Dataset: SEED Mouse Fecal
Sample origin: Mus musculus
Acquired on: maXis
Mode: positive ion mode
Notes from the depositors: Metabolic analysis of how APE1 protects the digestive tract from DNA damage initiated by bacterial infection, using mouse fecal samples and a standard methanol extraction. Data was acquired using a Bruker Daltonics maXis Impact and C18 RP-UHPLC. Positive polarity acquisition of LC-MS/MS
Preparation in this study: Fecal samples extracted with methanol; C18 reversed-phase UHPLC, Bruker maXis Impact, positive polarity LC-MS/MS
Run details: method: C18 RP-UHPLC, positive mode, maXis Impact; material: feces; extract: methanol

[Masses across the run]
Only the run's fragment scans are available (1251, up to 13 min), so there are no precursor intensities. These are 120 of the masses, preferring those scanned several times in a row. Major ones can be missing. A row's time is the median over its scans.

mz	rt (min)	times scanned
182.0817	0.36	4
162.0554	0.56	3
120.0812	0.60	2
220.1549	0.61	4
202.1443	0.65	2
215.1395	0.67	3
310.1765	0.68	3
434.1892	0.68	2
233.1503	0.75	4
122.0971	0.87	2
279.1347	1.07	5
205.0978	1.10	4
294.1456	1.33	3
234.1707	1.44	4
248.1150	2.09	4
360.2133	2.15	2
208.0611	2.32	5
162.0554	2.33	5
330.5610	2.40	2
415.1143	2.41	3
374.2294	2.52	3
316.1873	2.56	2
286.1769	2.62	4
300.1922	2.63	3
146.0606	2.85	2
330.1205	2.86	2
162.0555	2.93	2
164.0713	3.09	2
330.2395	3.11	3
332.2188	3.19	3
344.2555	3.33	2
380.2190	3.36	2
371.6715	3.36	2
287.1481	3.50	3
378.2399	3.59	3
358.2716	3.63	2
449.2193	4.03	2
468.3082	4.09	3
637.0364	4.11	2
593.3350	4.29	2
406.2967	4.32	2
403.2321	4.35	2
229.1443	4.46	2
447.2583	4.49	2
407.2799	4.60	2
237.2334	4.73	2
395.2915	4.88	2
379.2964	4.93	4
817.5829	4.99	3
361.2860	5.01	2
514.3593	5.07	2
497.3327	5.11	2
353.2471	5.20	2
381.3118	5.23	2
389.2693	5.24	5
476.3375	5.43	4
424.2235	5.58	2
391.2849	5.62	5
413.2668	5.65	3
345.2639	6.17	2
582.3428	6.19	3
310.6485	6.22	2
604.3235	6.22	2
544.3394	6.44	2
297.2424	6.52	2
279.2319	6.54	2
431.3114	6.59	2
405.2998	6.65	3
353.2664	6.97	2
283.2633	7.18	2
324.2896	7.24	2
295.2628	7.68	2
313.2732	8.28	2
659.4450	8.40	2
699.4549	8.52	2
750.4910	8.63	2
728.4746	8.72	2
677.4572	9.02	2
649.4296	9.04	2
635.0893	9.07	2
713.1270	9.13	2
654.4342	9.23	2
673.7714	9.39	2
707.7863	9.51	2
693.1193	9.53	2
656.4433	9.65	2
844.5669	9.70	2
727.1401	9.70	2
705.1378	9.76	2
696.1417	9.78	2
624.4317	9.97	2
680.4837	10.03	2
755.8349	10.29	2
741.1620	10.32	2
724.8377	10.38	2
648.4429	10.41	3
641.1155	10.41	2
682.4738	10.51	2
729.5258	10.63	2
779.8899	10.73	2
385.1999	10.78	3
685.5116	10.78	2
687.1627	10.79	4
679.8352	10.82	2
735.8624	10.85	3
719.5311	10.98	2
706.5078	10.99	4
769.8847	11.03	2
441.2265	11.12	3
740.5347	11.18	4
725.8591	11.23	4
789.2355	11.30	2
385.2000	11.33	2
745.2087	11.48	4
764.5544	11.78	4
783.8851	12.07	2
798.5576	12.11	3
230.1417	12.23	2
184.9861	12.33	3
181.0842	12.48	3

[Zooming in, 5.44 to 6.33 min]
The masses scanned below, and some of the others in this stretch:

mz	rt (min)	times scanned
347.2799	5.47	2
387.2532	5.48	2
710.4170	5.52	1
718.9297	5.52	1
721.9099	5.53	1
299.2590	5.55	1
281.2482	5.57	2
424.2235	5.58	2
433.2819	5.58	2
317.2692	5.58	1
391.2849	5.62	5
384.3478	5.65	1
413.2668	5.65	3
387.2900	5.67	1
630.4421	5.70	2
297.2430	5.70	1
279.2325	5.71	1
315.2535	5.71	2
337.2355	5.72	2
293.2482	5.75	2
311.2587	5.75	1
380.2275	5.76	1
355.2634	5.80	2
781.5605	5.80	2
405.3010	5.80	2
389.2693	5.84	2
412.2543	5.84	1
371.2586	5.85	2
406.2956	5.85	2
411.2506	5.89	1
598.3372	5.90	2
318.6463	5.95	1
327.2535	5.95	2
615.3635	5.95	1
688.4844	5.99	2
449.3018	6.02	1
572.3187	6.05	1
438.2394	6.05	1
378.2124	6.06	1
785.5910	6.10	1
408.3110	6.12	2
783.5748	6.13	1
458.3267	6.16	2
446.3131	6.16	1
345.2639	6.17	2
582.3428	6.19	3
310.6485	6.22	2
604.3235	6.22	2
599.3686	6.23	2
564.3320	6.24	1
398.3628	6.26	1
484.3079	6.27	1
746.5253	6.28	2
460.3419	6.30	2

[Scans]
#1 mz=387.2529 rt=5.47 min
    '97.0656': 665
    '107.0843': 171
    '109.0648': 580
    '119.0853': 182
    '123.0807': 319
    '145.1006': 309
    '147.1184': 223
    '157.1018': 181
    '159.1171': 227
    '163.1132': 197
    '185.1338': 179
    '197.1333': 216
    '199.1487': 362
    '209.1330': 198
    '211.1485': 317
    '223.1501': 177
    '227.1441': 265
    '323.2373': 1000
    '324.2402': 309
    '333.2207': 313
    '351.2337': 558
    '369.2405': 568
Likely formula C24H34O4 ([M+H]+, ion C24H35O4+). Estimated probability 0.94.
Chance of each structure for C24H34O4 [M+H]+:
- 3,12-Dioxochol-4-en-24-oic Acid, CC(CCC(=O)O)C1CCC2C3CCC4=CC(=O)CCC4(C)C3CC(=O)C12C 39%
- something else 61%
Assigned peaks:
- 351.2337 C24H31O2+ loss of 2 H2O
- 333.2207 C24H29O+ loss of 3 H2O
- 323.2373 C23H31O+ loss of CH2O2 + H2O
- 227.1441 C16H19O+ loss of C8H16O3
- 223.1501 C17H19+ loss of C7H16O4
- 211.1485 C16H19+ loss of C8H16O4
- 209.1330 C16H17+ loss of C8H18O4
- 199.1487 C15H19+ loss of C9H16O4
- 197.1333 C15H17+ loss of C9H18O4
- 185.1338 C14H17+
- 163.1132 C11H15O+
- 159.1171 C12H15+
- 157.1018 C12H13+
- 147.1184 C11H15+
- 145.1006 C11H13+
- 123.0807 C8H11O+
- 119.0853 C9H11+
- 109.0648 C7H9O+
- 97.0656 C6H9O+

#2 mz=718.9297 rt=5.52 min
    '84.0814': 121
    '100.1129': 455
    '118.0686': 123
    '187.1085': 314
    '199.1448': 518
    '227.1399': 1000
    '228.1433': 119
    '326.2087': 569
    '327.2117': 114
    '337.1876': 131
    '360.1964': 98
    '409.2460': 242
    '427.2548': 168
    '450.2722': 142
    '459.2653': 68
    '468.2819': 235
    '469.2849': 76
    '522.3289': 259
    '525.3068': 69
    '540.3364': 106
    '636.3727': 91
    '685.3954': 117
Low-mass fragments fit 100.1129 C6H14N+, 84.0814 C5H10N+.

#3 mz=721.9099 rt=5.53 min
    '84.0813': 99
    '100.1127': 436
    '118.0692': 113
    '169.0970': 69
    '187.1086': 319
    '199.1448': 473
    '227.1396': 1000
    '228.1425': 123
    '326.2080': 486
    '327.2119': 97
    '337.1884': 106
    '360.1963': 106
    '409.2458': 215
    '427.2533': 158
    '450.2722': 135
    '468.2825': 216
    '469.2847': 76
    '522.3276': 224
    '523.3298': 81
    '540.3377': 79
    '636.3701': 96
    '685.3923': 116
Low-mass fragments fit 100.1127 C6H14N+, 84.0813 C5H10N+.

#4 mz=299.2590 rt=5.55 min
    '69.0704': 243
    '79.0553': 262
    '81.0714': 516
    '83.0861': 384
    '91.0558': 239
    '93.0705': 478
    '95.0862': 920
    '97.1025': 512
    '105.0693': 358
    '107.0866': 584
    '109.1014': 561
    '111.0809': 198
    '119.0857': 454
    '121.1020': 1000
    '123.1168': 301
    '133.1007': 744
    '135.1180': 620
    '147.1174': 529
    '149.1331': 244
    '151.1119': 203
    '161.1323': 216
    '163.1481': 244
Tentatively the lipid FA 18:1;O (C18H34O3, [M+H]+). Estimated probability 0.51.
Assigned peaks:
- 163.1481 C12H19+
- 161.1323 C12H17+
- 151.1119 C10H15O+
- 149.1331 C11H17+
- 147.1174 C11H15+
- 135.1180 C10H15+
- 133.1007 C10H13+
- 123.1168 C9H15+ loss of C9H20O3
- 121.1020 C9H13+
- 119.0857 C9H11+
- 111.0809 C7H11O+ loss of C11H24O2
- 109.1014 C8H13+ loss of C10H22O3
- 107.0866 C8H11+
- 105.0693 C8H9+
- 97.1025 C7H13+
- 95.0862 C7H11+
- 93.0705 C7H9+
- 83.0861 C6H11+
- 79.0553 C6H7+
- 69.0704 C5H9+

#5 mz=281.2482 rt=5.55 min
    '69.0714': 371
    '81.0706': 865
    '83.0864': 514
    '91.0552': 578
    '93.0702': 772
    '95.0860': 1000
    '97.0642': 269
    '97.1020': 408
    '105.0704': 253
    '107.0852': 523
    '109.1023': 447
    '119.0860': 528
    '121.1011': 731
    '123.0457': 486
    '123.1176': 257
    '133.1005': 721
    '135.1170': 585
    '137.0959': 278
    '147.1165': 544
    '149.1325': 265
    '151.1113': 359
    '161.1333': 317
Elutes with scan 4, and together they fit one molecule, C18H34O3, as [M+H]+ there and [M+H-H2O]+ here. So this ion is probably C18H33O2+.
Assigned peaks:
- 151.1113 C10H15O+ loss of C8H18O
- 149.1325 C11H17+ loss of C7H16O2
- 147.1165 C11H15+
- 137.0959 C9H13O+ loss of C9H20O
- 135.1170 C10H15+ loss of C8H18O2
- 133.1005 C10H13+
- 123.1176 C9H15+ loss of C9H18O2
- 121.1011 C9H13+ loss of C9H20O2
- 119.0860 C9H11+
- 109.1023 C8H13+ loss of C10H20O2
- 107.0852 C8H11+ loss of C10H22O2
- 105.0704 C8H9+
- 97.1020 C7H13+ loss of C11H20O2
- 97.0642 C6H9O+ loss of C12H24O
- 95.0860 C7H11+ loss of C11H22O2
- 93.0702 C7H9+ loss of C11H24O2
- 91.0552 C7H7+
- 83.0864 C6H11+ loss of C12H22O2
- 81.0706 C6H9+

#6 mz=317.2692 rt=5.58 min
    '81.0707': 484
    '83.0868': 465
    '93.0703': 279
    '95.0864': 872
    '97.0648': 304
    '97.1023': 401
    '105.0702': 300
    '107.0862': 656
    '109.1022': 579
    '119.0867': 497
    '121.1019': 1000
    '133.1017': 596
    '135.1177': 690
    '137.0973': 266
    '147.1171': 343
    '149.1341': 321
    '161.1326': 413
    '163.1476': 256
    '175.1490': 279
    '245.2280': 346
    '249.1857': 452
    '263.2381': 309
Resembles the [M+H]+ spectrum of 13,14-dihydro Prostaglandin F1-alpha (CCCCCC(O)CCC1C(O)CC(O)C1CCCCCCC(=O)O, m/z 359.2792); the precursor differs by -C2H2O. Likely C18H36O4, observed as [M+H]+. The formula is firmer than the structure.
Assigned peaks:
- 263.2381 C18H31O+ loss of 3 H2O
- 245.2280 C18H29+
- 163.1476 C12H19+
- 161.1326 C12H17+
- 149.1341 C11H17+
- 147.1171 C11H15+
- 135.1177 C10H15+
- 133.1017 C10H13+
- 121.1019 C9H13+
- 119.0867 C9H11+
- 109.1022 C8H13+
- 107.0862 C8H11+
- 105.0702 C8H9+
- 97.1023 C7H13+
- 95.0864 C7H11+
- 93.0703 C7H9+
- 83.0868 C6H11+
- 81.0707 C6H9+

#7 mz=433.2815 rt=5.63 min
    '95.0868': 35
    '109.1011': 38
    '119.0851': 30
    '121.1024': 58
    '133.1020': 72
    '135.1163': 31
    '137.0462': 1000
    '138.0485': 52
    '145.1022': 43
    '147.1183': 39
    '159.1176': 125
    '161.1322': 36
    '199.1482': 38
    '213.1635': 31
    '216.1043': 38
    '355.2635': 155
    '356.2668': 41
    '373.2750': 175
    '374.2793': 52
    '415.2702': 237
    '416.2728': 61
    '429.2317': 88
Likely formula C23H36N4O4 ([M+H]+, ion C23H37N4O4+). Estimated probability 0.75.
Assigned peaks:
- 415.2702 C23H35N4O3+ loss of H2O
- 373.2750 C22H35N3O2+•
- 355.2635 C22H33N3O+•
- 159.1176 C12H15+
- 145.1022 C11H13+
- 137.0462 C5H5N4O+
- 133.1020 C10H13+
- 121.1024 C9H13+

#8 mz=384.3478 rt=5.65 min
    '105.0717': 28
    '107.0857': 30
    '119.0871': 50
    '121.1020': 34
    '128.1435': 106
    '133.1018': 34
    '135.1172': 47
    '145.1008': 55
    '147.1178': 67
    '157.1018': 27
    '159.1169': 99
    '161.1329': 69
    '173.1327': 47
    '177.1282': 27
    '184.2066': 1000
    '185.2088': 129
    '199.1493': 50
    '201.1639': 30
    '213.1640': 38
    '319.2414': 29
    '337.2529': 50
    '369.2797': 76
Ion formula probably C23H46NO3+. Estimated probability 0.57.
Assigned peaks:
- 199.1493 C15H19+
- 184.2066 C12H26N+
- 173.1327 C13H17+
- 161.1329 C12H17+
- 159.1169 C12H15+
- 147.1178 C11H15+
- 145.1008 C11H13+
- 135.1172 C10H15+
- 128.1435 C8H18N+
- 119.0871 C9H11+

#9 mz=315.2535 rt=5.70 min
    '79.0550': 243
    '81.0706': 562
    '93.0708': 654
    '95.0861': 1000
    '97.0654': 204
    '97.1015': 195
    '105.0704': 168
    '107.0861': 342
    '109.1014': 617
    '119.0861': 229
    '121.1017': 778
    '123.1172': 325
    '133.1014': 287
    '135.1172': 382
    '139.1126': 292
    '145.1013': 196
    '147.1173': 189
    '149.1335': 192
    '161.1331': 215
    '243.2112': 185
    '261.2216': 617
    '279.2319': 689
Likely formula C18H34O4 ([M+H]+, ion C18H35O4+). Estimated probability 0.80.
Chance of each structure for C18H34O4 [M+H]+:
- 18-hydroxy-(9,10)-epoxy-octadecanoate, O=C(O)CCCCCCCC1OC1CCCCCCCCO 10%
- something else 90%
Assigned peaks:
- 279.2319 C18H31O2+ loss of 2 H2O
- 261.2216 C18H29O+ loss of 3 H2O
- 243.2112 C18H27+
- 161.1331 C12H17+
- 149.1335 C11H17+
- 147.1173 C11H15+
- 145.1013 C11H13+
- 139.1126 C9H15O+ loss of C9H20O3
- 135.1172 C10H15+
- 133.1014 C10H13+
- 123.1172 C9H15+ loss of C9H20O4
- 121.1017 C9H13+
- 119.0861 C9H11+
- 109.1014 C8H13+
- 107.0861 C8H11+
- 105.0704 C8H9+
- 97.1015 C7H13+
- 97.0654 C6H9O+
- 95.0861 C7H11+
- 93.0708 C7H9+
- 81.0706 C6H9+
- 79.0550 C6H7+

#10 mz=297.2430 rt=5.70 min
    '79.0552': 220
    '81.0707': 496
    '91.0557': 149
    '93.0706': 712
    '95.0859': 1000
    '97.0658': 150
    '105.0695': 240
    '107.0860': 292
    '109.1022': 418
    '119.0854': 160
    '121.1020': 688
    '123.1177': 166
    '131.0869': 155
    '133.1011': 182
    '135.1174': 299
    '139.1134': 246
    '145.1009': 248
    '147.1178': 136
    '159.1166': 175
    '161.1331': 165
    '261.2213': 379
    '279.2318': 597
Appears at about the same time as scan 9, and the two masses fit one molecule, C18H34O4, as [M+H]+ there and [M+H-H2O]+ here. That would make the ion C18H33O3+.
Assigned peaks:
- 279.2318 C18H31O2+ loss of H2O
- 261.2213 C18H29O+ loss of 2 H2O
- 161.1331 C12H17+
- 159.1166 C12H15+
- 147.1178 C11H15+
- 145.1009 C11H13+
- 139.1134 C9H15O+ loss of C9H18O2
- 135.1174 C10H15+ loss of C8H18O3
- 133.1011 C10H13+
- 131.0869 C10H11+
- 123.1177 C9H15+ loss of C9H18O3
- 121.1020 C9H13+ loss of C9H20O3
- 119.0854 C9H11+
- 109.1022 C8H13+ loss of C10H20O3
- 107.0860 C8H11+ loss of C10H22O3
- 105.0695 C8H9+
- 97.0658 C6H9O+
- 95.0859 C7H11+
- 93.0706 C7H9+
- 91.0557 C7H7+
- 81.0707 C6H9+
- 79.0552 C6H7+

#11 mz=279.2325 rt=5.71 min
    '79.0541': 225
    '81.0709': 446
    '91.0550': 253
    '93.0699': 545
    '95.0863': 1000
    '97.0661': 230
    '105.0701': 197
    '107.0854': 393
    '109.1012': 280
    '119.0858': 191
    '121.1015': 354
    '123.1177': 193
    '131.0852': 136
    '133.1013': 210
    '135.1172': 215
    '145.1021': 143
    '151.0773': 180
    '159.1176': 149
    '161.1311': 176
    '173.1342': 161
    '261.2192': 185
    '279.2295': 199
Elutes with scan 9, and the two masses fit one molecule, C18H34O4, as [M+H]+ there and [M+H-2H2O]+ here. So this ion is probably C18H31O2+.
Assigned peaks:
- 145.1021 C11H13+
- 135.1172 C10H15+ loss of C8H16O2
- 133.1013 C10H13+ loss of C8H18O2
- 131.0852 C10H11+
- 123.1177 C9H15+ loss of C9H16O2
- 121.1015 C9H13+ loss of C9H18O2
- 119.0858 C9H11+ loss of C9H20O2
- 109.1012 C8H13+ loss of C10H18O2
- 107.0854 C8H11+ loss of C10H20O2
- 105.0701 C8H9+ loss of C10H22O2
- 97.0661 C6H9O+ loss of C12H22O
- 95.0863 C7H11+ loss of C11H20O2
- 93.0699 C7H9+ loss of C11H22O2
- 91.0550 C7H7+ loss of C11H24O2
- 81.0709 C6H9+ loss of C12H22O2
- 79.0541 C6H7+

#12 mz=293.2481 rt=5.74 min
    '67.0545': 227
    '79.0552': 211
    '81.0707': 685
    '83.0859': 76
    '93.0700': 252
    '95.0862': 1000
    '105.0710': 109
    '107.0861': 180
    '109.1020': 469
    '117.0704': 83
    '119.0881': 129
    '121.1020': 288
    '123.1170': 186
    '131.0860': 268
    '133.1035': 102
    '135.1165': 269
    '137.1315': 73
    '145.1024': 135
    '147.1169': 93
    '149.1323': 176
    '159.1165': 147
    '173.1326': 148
Likely formula C19H32O2 ([M+H]+, ion C19H33O2+). Estimated probability 0.92.
Assigned peaks:
- 159.1165 C12H15+
- 149.1323 C11H17+ loss of C8H16O2
- 147.1169 C11H15+ loss of C8H18O2
- 145.1024 C11H13+
- 135.1165 C10H15+ loss of C9H18O2
- 131.0860 C10H11+
- 123.1170 C9H15+ loss of C10H18O2
- 121.1020 C9H13+ loss of C10H20O2
- 117.0704 C9H9+
- 109.1020 C8H13+ loss of C11H20O2
- 107.0861 C8H11+ loss of C11H22O2
- 105.0710 C8H9+ loss of C11H24O2
- 95.0862 C7H11+ loss of C12H22O2
- 93.0700 C7H9+
- 83.0859 C6H11+
- 81.0707 C6H9+
- 79.0552 C6H7+
- 67.0545 C5H7+

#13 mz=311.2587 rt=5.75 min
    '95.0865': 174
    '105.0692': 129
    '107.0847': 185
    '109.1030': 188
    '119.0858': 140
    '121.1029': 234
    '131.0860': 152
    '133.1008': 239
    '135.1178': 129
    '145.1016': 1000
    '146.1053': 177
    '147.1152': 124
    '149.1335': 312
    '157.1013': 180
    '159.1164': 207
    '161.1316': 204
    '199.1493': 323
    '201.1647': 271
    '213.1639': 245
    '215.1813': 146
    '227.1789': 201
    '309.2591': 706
Ion formula probably C19H35O3+. Estimated probability 0.87.
Chance of each structure for C19H34O3 [M+H]+:
- S-Methoprene, COC(C)(C)CCCC(C)CC=CC(C)=CC(=O)OC(C)C 18%
- CCOC(C)(C)CCCC(C)CCC=CC(C)=CC(=O)OC 6%
- CCCOC(=O)C=C(C)C=CCC(C)CCCC(C)(C)OC 3%
- something else 73%
Assigned peaks:
- 227.1789 C17H23+
- 215.1813 C16H23+
- 213.1639 C16H21+
- 159.1164 C12H15+
- 157.1013 C12H13+
- 149.1335 C11H17+ loss of C8H18O3
- 145.1016 C11H13+
- 135.1178 C10H15+ loss of C9H20O3
- 133.1008 C10H13+
- 131.0860 C10H11+
- 119.0858 C9H11+
- 105.0692 C8H9+
- 95.0865 C7H11+

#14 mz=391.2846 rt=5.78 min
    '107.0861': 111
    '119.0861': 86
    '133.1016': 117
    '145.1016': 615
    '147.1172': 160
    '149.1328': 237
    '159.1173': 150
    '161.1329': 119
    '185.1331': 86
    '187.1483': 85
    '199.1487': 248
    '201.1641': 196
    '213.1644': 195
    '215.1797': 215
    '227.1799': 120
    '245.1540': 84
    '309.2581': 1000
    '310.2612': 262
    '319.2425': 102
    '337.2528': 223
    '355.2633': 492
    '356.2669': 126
C24H38O4, seen as [M+H]+. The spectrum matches 12-Ketolithocholic acid, CC(CCC(=O)O)C1CCC2C3CCC4CC(O)CCC4(C)C3CC(=O)C12C (MSI level 2).
Assigned peaks:
- 355.2633 C24H35O2+ loss of 2 H2O
- 337.2528 C24H33O+ loss of 3 H2O
- 319.2425 C24H31+
- 309.2581 C23H33+
- 245.1540 C16H21O2+ loss of C8H18O2
- 227.1799 C17H23+ loss of C7H16O4
- 215.1797 C16H23+ loss of C8H16O4
- 213.1644 C16H21+ loss of C8H18O4
- 201.1641 C15H21+ loss of C9H18O4
- 199.1487 C15H19+ loss of C9H20O4
- 187.1483 C14H19+
- 185.1331 C14H17+
- 161.1329 C12H17+
- 159.1173 C12H15+
- 149.1328 C11H17+
- 147.1172 C11H15+
- 145.1016 C11H13+
- 133.1016 C10H13+
- 119.0861 C9H11+
- 107.0861 C8H11+

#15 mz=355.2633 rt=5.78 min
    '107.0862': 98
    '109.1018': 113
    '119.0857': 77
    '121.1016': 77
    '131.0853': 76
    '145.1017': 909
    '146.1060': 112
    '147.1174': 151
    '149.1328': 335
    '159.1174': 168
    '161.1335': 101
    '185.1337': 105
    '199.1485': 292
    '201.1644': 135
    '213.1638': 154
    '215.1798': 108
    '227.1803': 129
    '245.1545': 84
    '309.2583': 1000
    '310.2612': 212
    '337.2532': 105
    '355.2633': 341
Composition C24H35O2+; not identified further. Possibly formed in the source. Estimated probability 1.00.
Assigned peaks:
- 355.2633 precursor
- 337.2532 C24H33O+ loss of H2O
- 309.2583 C23H33+ loss of CH2O2
- 245.1545 C16H21O2+ loss of C8H14
- 227.1803 C17H23+ loss of C7H12O2
- 215.1798 C16H23+ loss of C8H12O2
- 213.1638 C16H21+ loss of C8H14O2
- 201.1644 C15H21+ loss of C9H14O2
- 199.1485 C15H19+ loss of C9H16O2
- 185.1337 C14H17+ loss of C10H18O2
- 161.1335 C12H17+ loss of C12H18O2
- 159.1174 C12H15+ loss of C12H20O2
- 149.1328 C11H17+
- 147.1174 C11H15+
- 145.1017 C11H13+
- 131.0853 C10H11+
- 121.1016 C9H13+
- 119.0857 C9H11+
- 109.1018 C8H13+
- 107.0862 C8H11+

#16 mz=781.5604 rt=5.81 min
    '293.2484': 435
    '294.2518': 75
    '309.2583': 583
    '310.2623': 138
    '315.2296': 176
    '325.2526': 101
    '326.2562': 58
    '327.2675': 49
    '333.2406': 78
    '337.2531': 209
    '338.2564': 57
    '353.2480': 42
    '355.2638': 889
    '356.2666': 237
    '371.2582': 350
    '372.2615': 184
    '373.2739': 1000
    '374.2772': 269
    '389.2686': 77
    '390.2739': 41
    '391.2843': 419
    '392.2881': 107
Composition C48H77O8+; not identified further. Estimated probability 1.00. Likely class: Steroids and steroid derivatives.
Assigned peaks:
- 391.2843 C24H39O4+
- 389.2686 C24H37O4+
- 373.2739 C24H37O3+
- 371.2582 C24H35O3+
- 355.2638 C24H35O2+
- 353.2480 C24H33O2+
- 337.2531 C24H33O+
- 327.2675 C23H35O+
- 325.2526 C23H33O+
- 309.2583 C23H33+
- 293.2484 C19H33O2+

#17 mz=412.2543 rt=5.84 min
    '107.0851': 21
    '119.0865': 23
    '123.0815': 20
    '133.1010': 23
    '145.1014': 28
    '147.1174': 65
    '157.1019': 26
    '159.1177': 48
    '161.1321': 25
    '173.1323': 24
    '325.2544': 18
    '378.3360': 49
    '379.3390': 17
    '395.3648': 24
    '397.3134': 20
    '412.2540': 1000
Ion formula probably C24H36NaO4+. What was isolated is the M+1 isotope of that ion. Estimated probability 0.75.

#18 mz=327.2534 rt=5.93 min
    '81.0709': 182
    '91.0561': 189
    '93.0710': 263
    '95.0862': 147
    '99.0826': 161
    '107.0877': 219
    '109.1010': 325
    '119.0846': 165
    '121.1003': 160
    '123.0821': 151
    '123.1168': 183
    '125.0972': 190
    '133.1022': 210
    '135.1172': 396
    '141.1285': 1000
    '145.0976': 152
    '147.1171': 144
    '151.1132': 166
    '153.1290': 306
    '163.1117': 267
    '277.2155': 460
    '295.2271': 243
Likely formula C19H34O4 ([M+H]+, ion C19H35O4+). Estimated probability 0.96. Likely class: Fatty Acyls.
Chance of each structure for C19H34O4 [M+H]+:
- CCCCCC(=O)CCCC(=O)CCCCCCCC(=O)OC (in silico) 9%
- methyl 9,12-dioxooctadecanoate, CCCCCCC(=O)CCC(=O)CCCCCCCC(=O)OC 7%
- something else 84%
Assigned peaks:
- 295.2271 C18H31O3+ loss of CH4O
- 277.2155 C18H29O2+
- 163.1117 C11H15O+
- 153.1290 C10H17O+ loss of C9H18O3
- 151.1132 C10H15O+ loss of C9H20O3
- 147.1171 C11H15+
- 141.1285 C9H17O+ loss of C10H18O3
- 135.1172 C10H15+ loss of C9H20O4
- 133.1022 C10H13+
- 125.0972 C8H13O+
- 123.1168 C9H15+
- 123.0821 C8H11O+
- 109.1010 C8H13+
- 95.0862 C7H11+
- 93.0710 C7H9+
- 81.0709 C6H9+

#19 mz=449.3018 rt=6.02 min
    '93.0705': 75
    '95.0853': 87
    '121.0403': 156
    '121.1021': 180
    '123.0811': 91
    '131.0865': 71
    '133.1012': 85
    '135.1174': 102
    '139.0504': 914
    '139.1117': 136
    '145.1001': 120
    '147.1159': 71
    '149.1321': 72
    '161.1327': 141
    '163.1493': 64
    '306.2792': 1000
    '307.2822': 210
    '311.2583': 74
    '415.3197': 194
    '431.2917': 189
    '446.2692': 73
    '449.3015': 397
Ion formula probably C25H41N2O5+. Estimated probability 0.79.
Assigned peaks:
- 449.3015 precursor
- 431.2917 C25H39N2O4+ loss of H2O
- 311.2583 C19H35O3+ loss of C6H6N2O2
- 306.2792 C20H36NO+ loss of C5H5NO4
- 163.1493 C12H19+
- 161.1327 C12H17+
- 149.1321 C11H17+
- 139.1117 C9H15O+
- 139.0504 C6H7N2O2+
- 135.1174 C10H15+
- 133.1012 C10H13+
- 131.0865 C10H11+
- 123.0811 C8H11O+
- 121.1021 C9H13+
- 121.0403 C6H5N2O+
- 95.0853 C7H11+
- 93.0705 C7H9+

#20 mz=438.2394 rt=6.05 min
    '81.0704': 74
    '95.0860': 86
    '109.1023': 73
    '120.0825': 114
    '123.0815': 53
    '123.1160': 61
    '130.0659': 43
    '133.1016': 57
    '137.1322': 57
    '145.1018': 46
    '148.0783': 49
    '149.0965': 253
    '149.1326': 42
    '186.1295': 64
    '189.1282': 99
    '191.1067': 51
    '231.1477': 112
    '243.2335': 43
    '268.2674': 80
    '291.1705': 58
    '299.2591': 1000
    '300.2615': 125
Low-mass fragments fit 133.1016 C10H13+, 123.0815 C8H11O+, 109.1023 C8H13+, 95.0860 C7H11+, 81.0704 C6H9+.

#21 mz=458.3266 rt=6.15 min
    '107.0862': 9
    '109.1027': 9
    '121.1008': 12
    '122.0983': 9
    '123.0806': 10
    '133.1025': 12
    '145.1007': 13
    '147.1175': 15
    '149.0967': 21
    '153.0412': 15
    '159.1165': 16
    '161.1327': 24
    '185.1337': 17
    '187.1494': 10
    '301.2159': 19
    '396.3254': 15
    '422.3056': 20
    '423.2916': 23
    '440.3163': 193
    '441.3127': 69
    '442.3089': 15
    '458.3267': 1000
Composition C28H44NO4+; not identified further. Estimated probability 0.99.
Assigned peaks:
- 458.3267 precursor
- 440.3163 C28H42NO3+ loss of H2O
- 423.2916 C28H39O3+ loss of H2O + NH3
- 422.3056 C28H40NO2+ loss of 2 H2O
- 301.2159 C20H29O2+ loss of C8H15NO2
- 187.1494 C14H19+
- 185.1337 C14H17+
- 161.1327 C12H17+
- 159.1165 C12H15+
- 149.0967 C10H13O+
- 147.1175 C11H15+
- 145.1007 C11H13+
- 133.1025 C10H13+
- 123.0806 C8H11O+
- 121.1008 C9H13+
- 109.1027 C8H13+
- 107.0862 C8H11+

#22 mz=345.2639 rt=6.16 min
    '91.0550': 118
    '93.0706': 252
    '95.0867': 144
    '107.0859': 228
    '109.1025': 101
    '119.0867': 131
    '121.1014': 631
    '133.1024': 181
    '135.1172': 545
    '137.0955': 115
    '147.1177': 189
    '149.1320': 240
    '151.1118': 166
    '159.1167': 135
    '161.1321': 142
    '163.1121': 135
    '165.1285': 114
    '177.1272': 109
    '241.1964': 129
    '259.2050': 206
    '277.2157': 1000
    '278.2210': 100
Likely formula C19H36O5 ([M+H]+, ion C19H37O5+). Estimated probability 0.99. Likely class: Fatty Acyls.
Assigned peaks:
- 277.2157 C18H29O2+
- 259.2050 C18H27O+
- 241.1964 C18H25+
- 177.1272 C12H17O+
- 165.1285 C11H17O+
- 163.1121 C11H15O+
- 161.1321 C12H17+
- 159.1167 C12H15+
- 151.1118 C10H15O+
- 149.1320 C11H17+
- 147.1177 C11H15+
- 137.0955 C9H13O+
- 135.1172 C10H15+
- 133.1024 C10H13+
- 121.1014 C9H13+
- 119.0867 C9H11+
- 109.1025 C8H13+
- 107.0859 C8H11+
- 95.0867 C7H11+
- 93.0706 C7H9+
- 91.0550 C7H7+

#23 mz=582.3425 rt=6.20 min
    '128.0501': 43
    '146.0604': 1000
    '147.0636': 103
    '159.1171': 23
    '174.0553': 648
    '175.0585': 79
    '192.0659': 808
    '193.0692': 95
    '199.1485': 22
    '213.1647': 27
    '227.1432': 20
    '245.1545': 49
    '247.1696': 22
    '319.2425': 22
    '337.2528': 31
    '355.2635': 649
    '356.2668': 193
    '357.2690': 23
Composition C34H48NO7+; not identified further. Another ion of the same compound would help confirm this. Estimated probability 0.95.
Assigned peaks:
- 355.2635 C24H35O2+
- 245.1545 C16H21O2+
- 192.0659 C10H10NO3+
- 174.0553 C10H8NO2+
- 146.0604 C9H8NO+
- 128.0501 C9H6N+

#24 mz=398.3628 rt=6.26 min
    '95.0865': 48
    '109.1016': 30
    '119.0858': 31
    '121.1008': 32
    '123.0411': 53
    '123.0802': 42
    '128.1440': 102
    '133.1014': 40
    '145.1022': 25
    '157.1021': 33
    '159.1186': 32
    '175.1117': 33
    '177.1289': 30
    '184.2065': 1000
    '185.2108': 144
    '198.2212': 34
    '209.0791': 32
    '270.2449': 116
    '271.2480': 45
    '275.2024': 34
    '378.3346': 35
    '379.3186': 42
Ion formula probably C24H48NO3+. Estimated probability 0.56.
Assigned peaks:
- 270.2449 C16H32NO2+ loss of C8H16O
- 184.2065 C12H26N+
- 133.1014 C10H13+
- 128.1440 C8H18N+
- 123.0802 C8H11O+
- 95.0865 C7H11+

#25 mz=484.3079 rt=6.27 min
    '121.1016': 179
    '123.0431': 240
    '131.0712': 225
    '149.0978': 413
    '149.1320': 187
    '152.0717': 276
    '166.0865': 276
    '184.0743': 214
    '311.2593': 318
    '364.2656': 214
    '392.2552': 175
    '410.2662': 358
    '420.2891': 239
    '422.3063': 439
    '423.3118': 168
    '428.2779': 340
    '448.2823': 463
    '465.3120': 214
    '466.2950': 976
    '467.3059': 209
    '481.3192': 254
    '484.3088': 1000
Low-mass fragments fit 152.0717 C8H10NO2+, 149.0978 C10H13O+, 131.0712 C6H11O3+, 121.1016 C9H13+.

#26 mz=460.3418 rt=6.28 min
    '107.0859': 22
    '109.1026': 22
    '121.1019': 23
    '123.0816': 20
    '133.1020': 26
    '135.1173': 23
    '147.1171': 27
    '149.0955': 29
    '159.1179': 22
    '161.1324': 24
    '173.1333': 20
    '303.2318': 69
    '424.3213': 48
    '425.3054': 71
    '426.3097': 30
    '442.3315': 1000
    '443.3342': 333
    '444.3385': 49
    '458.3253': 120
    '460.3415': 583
Likely formula C28H45NO4 ([M+H]+, ion C28H46NO4+). Estimated probability 0.80.
Assigned peaks:
- 460.3415 precursor
- 442.3315 C28H44NO3+ loss of H2O
- 425.3054 C28H41O3+ loss of H2O + NH3
- 424.3213 C28H42NO2+ loss of 2 H2O
- 303.2318 C20H31O2+ loss of C8H15NO2

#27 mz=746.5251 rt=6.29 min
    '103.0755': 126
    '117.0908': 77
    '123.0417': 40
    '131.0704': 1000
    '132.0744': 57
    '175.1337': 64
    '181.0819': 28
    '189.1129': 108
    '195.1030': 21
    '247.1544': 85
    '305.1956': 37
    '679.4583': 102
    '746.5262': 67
Likely formula C36H72O14 ([M+NH4]+, ion C36H76NO14+). Estimated probability 0.71.
Chance of each structure for C36H72O14 [M+NH4]+:
- CC(O)COC(C)COC(C)COC(C)COC(C)COC(C)COC(C)COC(C)COC(C)COC(C)COC(C)COC(C)C(=O)O (in silico) 10%
- CC(O)COC(C)COC(C)COC(C)COC(C)COC(C)COC(C)COC(C)COC(C)COC(C)COC(C)COCCC(=O)O 5%
- something else 85%
Assigned peaks:
- 746.5262 precursor
- 247.1544 C12H23O5+
- 189.1129 C9H17O4+
- 175.1337 C9H19O3+
- 131.0704 C6H11O3+
- 117.0908 C6H13O2+
- 103.0755 C5H11O2+

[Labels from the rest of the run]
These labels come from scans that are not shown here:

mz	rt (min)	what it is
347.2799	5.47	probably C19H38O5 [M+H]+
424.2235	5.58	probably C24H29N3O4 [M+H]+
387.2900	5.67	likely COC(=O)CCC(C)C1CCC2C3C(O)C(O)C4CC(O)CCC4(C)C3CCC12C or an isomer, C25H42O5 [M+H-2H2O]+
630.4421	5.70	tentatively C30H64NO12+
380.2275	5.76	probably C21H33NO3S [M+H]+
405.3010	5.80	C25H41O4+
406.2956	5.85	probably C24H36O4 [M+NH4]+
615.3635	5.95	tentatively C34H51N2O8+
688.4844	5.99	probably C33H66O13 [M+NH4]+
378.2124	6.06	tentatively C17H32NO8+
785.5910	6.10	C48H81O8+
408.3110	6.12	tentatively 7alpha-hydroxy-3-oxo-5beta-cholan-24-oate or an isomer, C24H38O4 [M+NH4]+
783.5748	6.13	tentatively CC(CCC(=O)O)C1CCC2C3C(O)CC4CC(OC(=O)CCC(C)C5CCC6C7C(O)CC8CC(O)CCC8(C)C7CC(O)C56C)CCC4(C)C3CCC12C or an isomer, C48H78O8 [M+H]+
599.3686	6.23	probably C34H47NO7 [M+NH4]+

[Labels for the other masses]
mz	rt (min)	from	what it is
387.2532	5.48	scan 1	probably C24H34O4 [M+H]+
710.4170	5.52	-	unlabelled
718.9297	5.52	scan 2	unlabelled
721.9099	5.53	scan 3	unlabelled
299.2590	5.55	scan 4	tentatively FA 18:1;O, C18H34O3 [M+H]+
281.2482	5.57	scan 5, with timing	probably [M+H-H2O]+ of the molecule that gives 299.2590 (tentatively FA 18:1;O)
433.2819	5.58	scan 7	probably C23H36N4O4 [M+H]+
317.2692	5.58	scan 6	probably C18H36O4 [M+H]+
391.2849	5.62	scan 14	putatively 12-Ketolithocholic acid, C24H38O4 [M+H]+
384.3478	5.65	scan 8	tentatively C23H46NO3+
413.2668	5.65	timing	probably [M+Na]+ of the molecule that gives 391.2849 (putatively 12-Ketolithocholic acid)
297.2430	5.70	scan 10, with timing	probably [M+H-H2O]+ of the molecule that gives 315.2535 (C18H34O4)
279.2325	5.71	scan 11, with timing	probably [M+H-2H2O]+ of the molecule that gives 315.2535 (C18H34O4)
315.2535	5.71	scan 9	probably C18H34O4 [M+H]+
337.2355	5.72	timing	probably [M+Na]+ of the molecule that gives 315.2535 (C18H34O4)
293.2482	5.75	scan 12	probably C19H32O2 [M+H]+
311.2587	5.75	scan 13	tentatively C19H35O3+
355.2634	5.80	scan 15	C24H35O2+
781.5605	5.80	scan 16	C48H77O8+
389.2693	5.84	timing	probably [M+H]+ of the molecule that gives 406.2956 (C24H36O4)
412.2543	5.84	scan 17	perhaps an isotope peak of C24H36NaO4+
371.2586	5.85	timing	probably [M+H-H2O]+ of the molecule that gives 406.2956 (C24H36O4)
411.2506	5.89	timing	probably [M+Na]+ of the molecule that gives 406.2956 (C24H36O4)
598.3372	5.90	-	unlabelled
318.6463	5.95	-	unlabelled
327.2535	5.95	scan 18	probably C19H34O4 [M+H]+
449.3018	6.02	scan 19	tentatively C25H41N2O5+
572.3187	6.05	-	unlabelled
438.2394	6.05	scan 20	unlabelled
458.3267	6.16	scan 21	C28H44NO4+
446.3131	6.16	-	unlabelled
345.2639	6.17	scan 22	probably C19H36O5 [M+H]+
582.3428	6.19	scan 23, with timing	probably [M+H]+ of the molecule that gives 599.3686 (C34H47NO7)
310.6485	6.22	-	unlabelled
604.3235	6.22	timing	probably [M+Na]+ of the molecule that gives 599.3686 (C34H47NO7)
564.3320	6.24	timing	probably [M+H-H2O]+ of the molecule that gives 599.3686 (C34H47NO7)
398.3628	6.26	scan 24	tentatively C24H48NO3+
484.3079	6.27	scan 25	unlabelled
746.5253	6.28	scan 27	probably C36H72O14 [M+NH4]+
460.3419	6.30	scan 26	probably C28H45NO4 [M+H]+

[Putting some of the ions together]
- At 5.55 min, 2 masses probably come from one molecule, tentatively FA 18:1;O (C18H34O3): 299.2590 [M+H]+ and 281.2482 [M+H-H2O]+.
- At 5.62 min, 2 masses probably come from one molecule, putatively 12-Ketolithocholic acid (C24H38O4): 391.2849 [M+H]+ and 413.2668 [M+Na]+.
- At 5.71 min, 4 masses probably come from one molecule, C18H34O4: 315.2535 [M+H]+, 337.2355 [M+Na]+, 297.2430 [M+H-H2O]+ and 279.2325 [M+H-2H2O]+.
- At 5.85 min, 4 masses probably come from one molecule, C24H36O4: 406.2956 [M+NH4]+, 389.2693 [M+H]+, 411.2506 [M+Na]+ and 371.2586 [M+H-H2O]+.
- At 6.23 min, 4 masses probably come from one molecule, C34H47NO7: 599.3686 [M+NH4]+, 582.3428 [M+H]+, 604.3235 [M+Na]+ and 564.3320 [M+H-H2O]+.